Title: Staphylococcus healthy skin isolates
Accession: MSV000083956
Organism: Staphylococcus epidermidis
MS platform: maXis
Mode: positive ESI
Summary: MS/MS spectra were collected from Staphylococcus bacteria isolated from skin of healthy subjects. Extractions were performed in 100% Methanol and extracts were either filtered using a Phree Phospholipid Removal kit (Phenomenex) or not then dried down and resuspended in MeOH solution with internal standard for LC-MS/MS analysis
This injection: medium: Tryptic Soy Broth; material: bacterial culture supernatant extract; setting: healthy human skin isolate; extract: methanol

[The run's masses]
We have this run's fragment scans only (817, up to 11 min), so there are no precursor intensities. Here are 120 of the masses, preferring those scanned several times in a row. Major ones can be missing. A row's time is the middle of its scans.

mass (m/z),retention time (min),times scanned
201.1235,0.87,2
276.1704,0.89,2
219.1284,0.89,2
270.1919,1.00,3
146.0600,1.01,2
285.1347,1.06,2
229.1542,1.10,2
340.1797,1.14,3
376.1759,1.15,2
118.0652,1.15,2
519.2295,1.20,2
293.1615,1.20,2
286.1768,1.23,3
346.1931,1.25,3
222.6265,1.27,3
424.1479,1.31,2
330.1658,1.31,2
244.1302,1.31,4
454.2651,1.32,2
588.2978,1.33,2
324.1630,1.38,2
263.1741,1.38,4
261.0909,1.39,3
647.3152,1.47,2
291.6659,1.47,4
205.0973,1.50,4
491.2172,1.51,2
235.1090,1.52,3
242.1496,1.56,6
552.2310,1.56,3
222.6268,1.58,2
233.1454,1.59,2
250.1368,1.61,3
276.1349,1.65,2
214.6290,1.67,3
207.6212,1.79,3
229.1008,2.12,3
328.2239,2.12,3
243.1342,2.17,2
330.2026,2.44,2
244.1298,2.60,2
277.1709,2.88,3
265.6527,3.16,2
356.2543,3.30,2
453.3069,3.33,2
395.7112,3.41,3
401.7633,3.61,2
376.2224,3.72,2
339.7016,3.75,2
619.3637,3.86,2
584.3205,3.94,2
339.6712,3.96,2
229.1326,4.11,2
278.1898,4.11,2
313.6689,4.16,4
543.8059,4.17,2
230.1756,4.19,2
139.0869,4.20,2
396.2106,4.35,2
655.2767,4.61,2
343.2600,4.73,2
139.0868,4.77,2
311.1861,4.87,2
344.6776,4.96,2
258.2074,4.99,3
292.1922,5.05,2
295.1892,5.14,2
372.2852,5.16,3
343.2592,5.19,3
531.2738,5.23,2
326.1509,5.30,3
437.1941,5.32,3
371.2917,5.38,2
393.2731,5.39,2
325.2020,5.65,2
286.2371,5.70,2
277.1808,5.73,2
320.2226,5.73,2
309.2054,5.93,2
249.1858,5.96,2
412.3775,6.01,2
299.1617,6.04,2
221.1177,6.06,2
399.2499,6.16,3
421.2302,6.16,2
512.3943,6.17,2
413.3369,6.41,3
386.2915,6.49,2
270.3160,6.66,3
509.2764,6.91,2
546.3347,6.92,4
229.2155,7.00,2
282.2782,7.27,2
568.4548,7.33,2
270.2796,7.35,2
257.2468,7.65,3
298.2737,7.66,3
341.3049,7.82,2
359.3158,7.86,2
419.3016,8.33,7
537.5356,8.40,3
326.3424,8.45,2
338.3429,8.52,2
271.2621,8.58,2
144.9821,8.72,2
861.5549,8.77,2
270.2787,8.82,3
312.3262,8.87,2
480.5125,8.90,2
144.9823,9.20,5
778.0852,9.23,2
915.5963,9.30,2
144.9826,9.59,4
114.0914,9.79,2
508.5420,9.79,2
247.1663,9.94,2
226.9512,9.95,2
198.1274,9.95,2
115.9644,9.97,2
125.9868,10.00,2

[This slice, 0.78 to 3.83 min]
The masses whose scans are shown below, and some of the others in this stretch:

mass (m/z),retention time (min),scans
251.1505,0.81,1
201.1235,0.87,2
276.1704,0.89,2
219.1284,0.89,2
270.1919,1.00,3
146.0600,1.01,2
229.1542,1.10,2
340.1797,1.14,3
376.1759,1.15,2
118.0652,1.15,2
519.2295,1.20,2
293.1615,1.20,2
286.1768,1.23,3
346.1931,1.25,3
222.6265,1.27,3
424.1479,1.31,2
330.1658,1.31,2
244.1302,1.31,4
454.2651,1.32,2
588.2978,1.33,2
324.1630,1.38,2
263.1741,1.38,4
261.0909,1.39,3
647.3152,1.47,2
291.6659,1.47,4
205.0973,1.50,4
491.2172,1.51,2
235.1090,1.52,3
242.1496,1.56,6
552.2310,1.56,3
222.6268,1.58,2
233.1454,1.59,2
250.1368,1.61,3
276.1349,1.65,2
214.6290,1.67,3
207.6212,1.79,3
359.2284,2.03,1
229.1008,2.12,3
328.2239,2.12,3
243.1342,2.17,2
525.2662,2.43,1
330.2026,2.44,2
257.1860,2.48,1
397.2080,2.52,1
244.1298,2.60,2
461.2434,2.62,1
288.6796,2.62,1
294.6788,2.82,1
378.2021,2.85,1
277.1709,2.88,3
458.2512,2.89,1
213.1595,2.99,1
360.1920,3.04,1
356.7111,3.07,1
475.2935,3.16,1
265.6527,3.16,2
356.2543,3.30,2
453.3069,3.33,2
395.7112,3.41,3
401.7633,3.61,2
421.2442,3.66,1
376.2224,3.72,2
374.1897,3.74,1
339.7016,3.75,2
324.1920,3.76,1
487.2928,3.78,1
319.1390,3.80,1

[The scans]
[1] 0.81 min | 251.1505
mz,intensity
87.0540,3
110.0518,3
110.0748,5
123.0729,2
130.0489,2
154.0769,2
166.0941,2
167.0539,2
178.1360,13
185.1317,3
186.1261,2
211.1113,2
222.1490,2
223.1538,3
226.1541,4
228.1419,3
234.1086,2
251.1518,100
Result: Best ion formula, uncertain: C12H19N4O2+. A better scan would help confirm this.

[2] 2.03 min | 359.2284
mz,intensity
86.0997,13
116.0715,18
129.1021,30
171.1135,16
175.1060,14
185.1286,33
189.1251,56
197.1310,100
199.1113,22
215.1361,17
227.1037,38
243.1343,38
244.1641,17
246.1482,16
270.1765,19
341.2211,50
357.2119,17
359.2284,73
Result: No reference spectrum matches. Formula candidates: C16H31N4O5+, score 0.44. Mass differences fit H2O to 341.2211. Fragments with one fitting formula: 116.0715 C5H10NO2+.

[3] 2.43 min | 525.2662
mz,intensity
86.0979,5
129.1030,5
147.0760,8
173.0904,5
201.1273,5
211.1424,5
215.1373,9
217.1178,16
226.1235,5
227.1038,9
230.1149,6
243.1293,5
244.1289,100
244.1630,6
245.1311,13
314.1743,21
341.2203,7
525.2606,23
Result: C23H37N6O8+; most likely C23H36N6O8 as [M+H]+. No structure assigned. Class: Polypeptides. A better scan would help confirm this.
Assigned peaks: m/z 86.0979 C5H12N+; m/z 129.1030 C6H13N2O+; m/z 147.0760 C5H11N2O3+; m/z 201.1273 C14H17O+; m/z 226.1235 C15H16NO+; m/z 243.1293 C6H19N4O6+; m/z 244.1289 C10H18N3O4+; m/z 244.1630 C11H22N3O3+; m/z 525.2606 C23H37N6O8+ (precursor)

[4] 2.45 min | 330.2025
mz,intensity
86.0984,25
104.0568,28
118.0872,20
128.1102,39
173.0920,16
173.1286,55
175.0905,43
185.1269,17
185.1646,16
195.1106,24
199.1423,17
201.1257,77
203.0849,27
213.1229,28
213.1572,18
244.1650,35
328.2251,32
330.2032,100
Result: Best ion formula, uncertain: C15H28N3O5+. A better scan would help confirm this.
Assigned peaks: m/z 118.0872 C5H12NO2+; m/z 173.0920 C7H13N2O3+; m/z 173.1286 C8H17N2O2+; m/z 185.1269 C9H17N2O2+; m/z 185.1646 C10H21N2O+; m/z 195.1106 C10H15N2O2+; m/z 199.1423 C10H19N2O2+; m/z 213.1229 C10H17N2O3+; m/z 213.1572 C11H21N2O2+; m/z 244.1650 C11H22N3O3+; m/z 330.2032 C15H28N3O5+ (precursor)

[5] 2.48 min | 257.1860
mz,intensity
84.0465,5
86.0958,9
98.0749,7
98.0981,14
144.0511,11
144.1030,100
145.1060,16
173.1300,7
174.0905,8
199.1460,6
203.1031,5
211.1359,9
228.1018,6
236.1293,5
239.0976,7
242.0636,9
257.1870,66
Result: Best ion formula, uncertain: C13H25N2O3+.
Assigned peaks: m/z 86.0958 C5H12N+; m/z 98.0981 C6H12N+; m/z 144.1030 C7H14NO2+; m/z 173.1300 C8H17N2O2+; m/z 199.1460 C10H19N2O2+; m/z 257.1870 C13H25N2O3+ (precursor)
Possible structures for C13H24N2O3 [M+H]+ (probability): 1-(2-amino-3-methylpentanoyl)azepane-2-carboxylic acid, CCC(C)C(N)C(=O)N1CCCCCC1C(=O)O (0.34); other (0.66)

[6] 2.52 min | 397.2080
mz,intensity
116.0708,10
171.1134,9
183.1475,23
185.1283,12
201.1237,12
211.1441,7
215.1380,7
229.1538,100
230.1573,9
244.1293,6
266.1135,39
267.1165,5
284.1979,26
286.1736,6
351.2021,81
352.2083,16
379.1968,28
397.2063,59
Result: C18H29N4O6+; most likely C18H28N4O6 as [M+H]+. No structure assigned.
Assigned peaks: m/z 116.0708 C5H10NO2+; m/z 171.1134 C8H15N2O2+; m/z 183.1475 C10H19N2O+; m/z 185.1283 C9H17N2O2+; m/z 201.1237 C9H17N2O3+; m/z 211.1441 C11H19N2O2+; m/z 215.1380 C10H19N2O3+; m/z 229.1538 C11H21N2O3+; m/z 244.1293 C10H18N3O4+; m/z 266.1135 C12H16N3O4+; m/z 284.1979 C14H26N3O3+; m/z 286.1736 C13H24N3O4+; m/z 351.2021 C17H27N4O4+; m/z 379.1968 C18H27N4O5+
Possible structures for C18H28N4O6 [M+H]+ (probability): CCC(C)C(NC(=O)C1CCCN1C(=O)CNC(=O)C1CCC(=O)N1)C(=O)O (in silico) (0.06); CC(C)CC(NC(=O)C1CCCN1C(=O)CNC(=O)C1CCC(=O)N1)C(=O)O (in silico) (0.04); other (0.90)

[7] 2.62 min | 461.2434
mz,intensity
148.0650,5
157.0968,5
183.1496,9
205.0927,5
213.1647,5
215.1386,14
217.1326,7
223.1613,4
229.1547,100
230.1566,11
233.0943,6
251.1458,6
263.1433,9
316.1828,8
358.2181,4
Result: C20H37N4O6S+; most likely C20H36N4O6S as [M+H]+. No structure assigned. Class: Carboxylic acids and derivatives. A better scan would help confirm this.
Assigned peaks: m/z 157.0968 C7H13N2O2+; m/z 183.1496 C10H19N2O+; m/z 205.0927 C6H13N4O4+; m/z 215.1386 C10H19N2O3+; m/z 217.1326 C13H17N2O+; m/z 229.1547 C11H21N2O3+
Possible structures for C20H36N4O6S [M+H]+ (probability): CCC(C)C(NC(=O)C1CCCN1C(=O)C(CCSC)NC(=O)C(N)C(C)O)C(=O)O (in silico) (0.09); CSCCC(NC(=O)C(N)C(C)O)C(=O)N1CCCC1C(=O)NC(CC(C)C)C(=O)O (in silico) (0.04); other (0.87)

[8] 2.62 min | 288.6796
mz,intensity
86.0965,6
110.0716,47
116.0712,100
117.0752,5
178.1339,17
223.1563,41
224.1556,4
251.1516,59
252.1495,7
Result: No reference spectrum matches. Formula: undetermined. Fragments with one fitting formula: 86.0965 C5H12N+.

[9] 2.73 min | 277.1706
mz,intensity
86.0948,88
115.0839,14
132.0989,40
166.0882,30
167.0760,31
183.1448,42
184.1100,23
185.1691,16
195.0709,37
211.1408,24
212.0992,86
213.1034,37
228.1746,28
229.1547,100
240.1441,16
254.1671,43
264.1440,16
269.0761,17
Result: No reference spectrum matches. Formula: undetermined. Fragments with one fitting formula: 86.0948 C5H12N+.

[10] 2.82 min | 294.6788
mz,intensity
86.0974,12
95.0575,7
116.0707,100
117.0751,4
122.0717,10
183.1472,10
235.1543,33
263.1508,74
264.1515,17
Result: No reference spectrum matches. Formula: undetermined. Fragments with one fitting formula: 86.0974 C5H12N+.

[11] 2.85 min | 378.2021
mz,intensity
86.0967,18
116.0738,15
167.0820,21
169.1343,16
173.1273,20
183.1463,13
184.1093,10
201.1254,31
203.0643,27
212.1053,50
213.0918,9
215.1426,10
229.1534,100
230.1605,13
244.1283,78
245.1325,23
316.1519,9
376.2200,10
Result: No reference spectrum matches. Formula: undetermined. Fragments with one fitting formula: 86.0967 C5H12N+.

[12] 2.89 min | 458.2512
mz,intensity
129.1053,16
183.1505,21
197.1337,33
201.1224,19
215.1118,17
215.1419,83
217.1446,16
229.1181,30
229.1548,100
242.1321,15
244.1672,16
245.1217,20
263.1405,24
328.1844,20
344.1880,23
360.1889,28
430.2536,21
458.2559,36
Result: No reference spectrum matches. Formula: undetermined. Mass differences fit CO to 430.2536.

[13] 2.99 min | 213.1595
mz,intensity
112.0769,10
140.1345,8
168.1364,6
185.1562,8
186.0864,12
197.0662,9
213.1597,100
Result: Composition C11H21N2O2+; not identified further. A better scan would help confirm this.

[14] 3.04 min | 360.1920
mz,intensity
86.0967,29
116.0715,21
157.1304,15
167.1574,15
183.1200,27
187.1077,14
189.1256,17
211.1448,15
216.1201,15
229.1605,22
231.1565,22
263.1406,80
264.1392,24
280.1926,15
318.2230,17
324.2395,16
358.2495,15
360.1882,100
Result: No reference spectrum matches. Formula: undetermined. Fragments with one fitting formula: 116.0715 C5H10NO2+, 86.0967 C5H12N+.

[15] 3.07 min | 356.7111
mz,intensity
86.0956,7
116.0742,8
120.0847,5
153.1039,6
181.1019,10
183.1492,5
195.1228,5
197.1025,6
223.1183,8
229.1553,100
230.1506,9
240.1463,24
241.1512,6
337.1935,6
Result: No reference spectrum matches. Formula: undetermined. Fragments with one fitting formula: 153.1039 C8H13N2O+, 86.0956 C5H12N+.

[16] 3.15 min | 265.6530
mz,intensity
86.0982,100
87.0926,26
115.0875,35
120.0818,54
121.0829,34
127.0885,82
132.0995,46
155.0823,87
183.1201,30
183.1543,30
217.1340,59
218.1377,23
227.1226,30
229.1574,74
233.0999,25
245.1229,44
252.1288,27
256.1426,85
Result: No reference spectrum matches. Formula: undetermined.

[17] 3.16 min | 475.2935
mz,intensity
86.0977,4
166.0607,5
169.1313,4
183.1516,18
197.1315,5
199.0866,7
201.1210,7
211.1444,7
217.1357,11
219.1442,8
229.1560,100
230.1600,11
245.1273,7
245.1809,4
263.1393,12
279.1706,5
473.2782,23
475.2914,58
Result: Best ion formula, uncertain: C25H39N4O5+. This spectrum alone may not be enough to confirm it.
Assigned peaks: m/z 86.0977 C5H12N+; m/z 166.0607 C7H8N3O2+; m/z 169.1313 C9H17N2O+; m/z 197.1315 C15H17+; m/z 199.0866 C12H11N2O+; m/z 201.1210 C9H17N2O3+; m/z 211.1444 C11H19N2O2+; m/z 217.1357 C13H17N2O+; m/z 219.1442 C8H19N4O3+; m/z 245.1273 C14H17N2O2+; m/z 263.1393 C14H19N2O3+; m/z 475.2914 C25H39N4O5+ (precursor)

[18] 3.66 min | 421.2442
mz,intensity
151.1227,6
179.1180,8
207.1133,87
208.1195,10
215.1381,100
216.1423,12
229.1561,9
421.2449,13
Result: C21H33N4O5+; most likely C21H32N4O5 as [M+H]+. No structure assigned. Class: Carboxylic acids and derivatives.
Assigned peaks: m/z 151.1227 C9H15N2+; m/z 179.1180 C10H15N2O+; m/z 207.1133 C11H15N2O2+; m/z 215.1381 C10H19N2O3+; m/z 421.2449 C21H33N4O5+ (precursor)

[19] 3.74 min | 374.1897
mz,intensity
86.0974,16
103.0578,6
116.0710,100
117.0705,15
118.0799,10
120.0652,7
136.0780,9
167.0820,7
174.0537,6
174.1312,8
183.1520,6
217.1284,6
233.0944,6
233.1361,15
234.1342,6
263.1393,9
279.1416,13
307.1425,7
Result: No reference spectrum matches. Formula: undetermined. Fragments with one fitting formula: 116.0710 C5H10NO2+, 86.0974 C5H12N+.

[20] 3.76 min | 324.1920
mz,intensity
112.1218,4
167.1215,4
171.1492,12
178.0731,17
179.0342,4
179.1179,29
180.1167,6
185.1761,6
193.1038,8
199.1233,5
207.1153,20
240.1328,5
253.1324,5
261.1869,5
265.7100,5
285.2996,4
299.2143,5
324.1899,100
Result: Best ion formula, uncertain: C16H26N3O4+. A better scan would help confirm this.
Assigned peaks: m/z 171.1492 C9H19N2O+; m/z 179.0342 C9H7O4+; m/z 179.1179 C10H15N2O+; m/z 199.1233 C13H15N2+; m/z 240.1328 C11H18N3O3+; m/z 253.1324 C16H17N2O+; m/z 324.1899 C16H26N3O4+ (precursor)

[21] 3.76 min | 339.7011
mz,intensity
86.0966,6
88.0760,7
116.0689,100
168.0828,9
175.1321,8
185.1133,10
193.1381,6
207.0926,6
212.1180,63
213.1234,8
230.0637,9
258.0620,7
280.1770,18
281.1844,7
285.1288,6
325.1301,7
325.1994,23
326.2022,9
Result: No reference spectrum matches. Formula: undetermined. Fragments with one fitting formula: 116.0689 C5H10NO2+, 88.0760 C4H10NO+, 86.0966 C5H12N+.

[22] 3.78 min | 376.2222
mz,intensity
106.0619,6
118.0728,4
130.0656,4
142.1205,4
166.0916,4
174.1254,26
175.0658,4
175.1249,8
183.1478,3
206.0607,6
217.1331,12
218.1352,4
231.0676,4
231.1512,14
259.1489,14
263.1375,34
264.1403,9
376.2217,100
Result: Best ion formula, uncertain: C20H30N3O4+. A better scan would help confirm this.
Assigned peaks: m/z 130.0656 C9H8N+; m/z 183.1478 C10H19N2O+; m/z 206.0607 C14H8NO+; m/z 217.1331 C13H17N2O+; m/z 231.0676 C13H11O4+; m/z 231.1512 C14H19N2O+; m/z 263.1375 C14H19N2O3+; m/z 376.2217 C20H30N3O4+ (precursor)

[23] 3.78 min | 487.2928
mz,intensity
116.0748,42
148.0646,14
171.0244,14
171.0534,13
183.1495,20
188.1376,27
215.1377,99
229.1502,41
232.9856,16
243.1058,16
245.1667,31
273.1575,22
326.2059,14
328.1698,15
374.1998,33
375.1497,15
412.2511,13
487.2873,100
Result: Best ion formula, uncertain: C26H39N4O5+. A better scan would help confirm this.
Assigned peaks: m/z 171.0534 C10H7N2O+; m/z 183.1495 C10H19N2O+; m/z 188.1376 C8H18N3O2+; m/z 215.1377 C10H19N2O3+; m/z 243.1058 C9H15N4O4+; m/z 245.1667 C15H21N2O+; m/z 326.2059 C16H28N3O4+; m/z 328.1698 C23H22NO+; m/z 412.2511 C25H34NO4+; m/z 487.2873 C26H39N4O5+ (precursor)

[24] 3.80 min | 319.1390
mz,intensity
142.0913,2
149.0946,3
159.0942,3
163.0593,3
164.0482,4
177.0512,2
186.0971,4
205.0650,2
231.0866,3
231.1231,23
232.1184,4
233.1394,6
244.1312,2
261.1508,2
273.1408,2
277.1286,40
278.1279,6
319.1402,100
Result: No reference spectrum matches. Formula: undetermined. Mass differences fit C2H2O to 277.1286, C3H2O3 to 233.1394.

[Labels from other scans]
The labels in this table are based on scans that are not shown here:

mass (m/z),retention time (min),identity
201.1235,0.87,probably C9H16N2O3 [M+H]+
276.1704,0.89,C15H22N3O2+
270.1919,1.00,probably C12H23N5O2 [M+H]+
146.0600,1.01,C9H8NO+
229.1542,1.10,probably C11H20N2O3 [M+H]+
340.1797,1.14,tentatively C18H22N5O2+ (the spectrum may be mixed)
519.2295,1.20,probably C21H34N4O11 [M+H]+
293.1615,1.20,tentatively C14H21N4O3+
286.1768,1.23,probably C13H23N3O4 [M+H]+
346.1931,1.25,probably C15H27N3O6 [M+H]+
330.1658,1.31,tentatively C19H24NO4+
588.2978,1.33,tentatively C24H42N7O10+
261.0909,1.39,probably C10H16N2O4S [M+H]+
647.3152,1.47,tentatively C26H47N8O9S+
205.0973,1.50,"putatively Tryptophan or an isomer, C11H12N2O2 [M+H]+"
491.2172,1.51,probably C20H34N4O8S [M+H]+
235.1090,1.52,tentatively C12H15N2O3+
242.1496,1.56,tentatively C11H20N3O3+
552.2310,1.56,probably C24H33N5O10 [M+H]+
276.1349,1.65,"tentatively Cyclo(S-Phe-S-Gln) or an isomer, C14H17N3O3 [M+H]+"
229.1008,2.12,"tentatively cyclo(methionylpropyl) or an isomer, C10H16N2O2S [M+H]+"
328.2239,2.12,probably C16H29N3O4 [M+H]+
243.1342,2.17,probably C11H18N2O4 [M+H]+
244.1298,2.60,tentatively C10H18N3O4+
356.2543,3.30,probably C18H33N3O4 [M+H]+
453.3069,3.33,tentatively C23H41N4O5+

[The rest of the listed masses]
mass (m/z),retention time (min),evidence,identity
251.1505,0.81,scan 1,tentatively C12H19N4O2+
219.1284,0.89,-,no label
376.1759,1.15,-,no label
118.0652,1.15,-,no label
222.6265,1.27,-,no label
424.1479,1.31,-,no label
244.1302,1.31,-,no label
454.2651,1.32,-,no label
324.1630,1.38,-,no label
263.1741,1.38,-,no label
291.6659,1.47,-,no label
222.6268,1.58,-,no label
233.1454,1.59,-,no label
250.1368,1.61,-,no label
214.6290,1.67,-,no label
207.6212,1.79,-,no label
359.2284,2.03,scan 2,no label
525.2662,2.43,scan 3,probably C23H36N6O8 [M+H]+
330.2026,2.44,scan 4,tentatively C15H28N3O5+
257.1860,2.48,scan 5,tentatively C13H25N2O3+
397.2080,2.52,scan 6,probably C18H28N4O6 [M+H]+
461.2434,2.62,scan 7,probably C20H36N4O6S [M+H]+
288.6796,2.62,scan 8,no label
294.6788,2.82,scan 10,no label
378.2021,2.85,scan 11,no label
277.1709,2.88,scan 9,no label
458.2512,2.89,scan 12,no label
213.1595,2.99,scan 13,probably C11H21N2O2+
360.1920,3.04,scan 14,no label
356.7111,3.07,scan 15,no label
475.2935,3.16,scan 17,tentatively C25H39N4O5+
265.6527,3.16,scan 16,no label
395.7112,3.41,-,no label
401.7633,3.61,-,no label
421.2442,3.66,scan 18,probably C21H32N4O5 [M+H]+
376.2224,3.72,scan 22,tentatively C20H30N3O4+
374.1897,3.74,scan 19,no label
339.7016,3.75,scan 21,no label
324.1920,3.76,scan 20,tentatively C16H26N3O4+
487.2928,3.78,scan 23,tentatively C26H39N4O5+
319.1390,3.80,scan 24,no label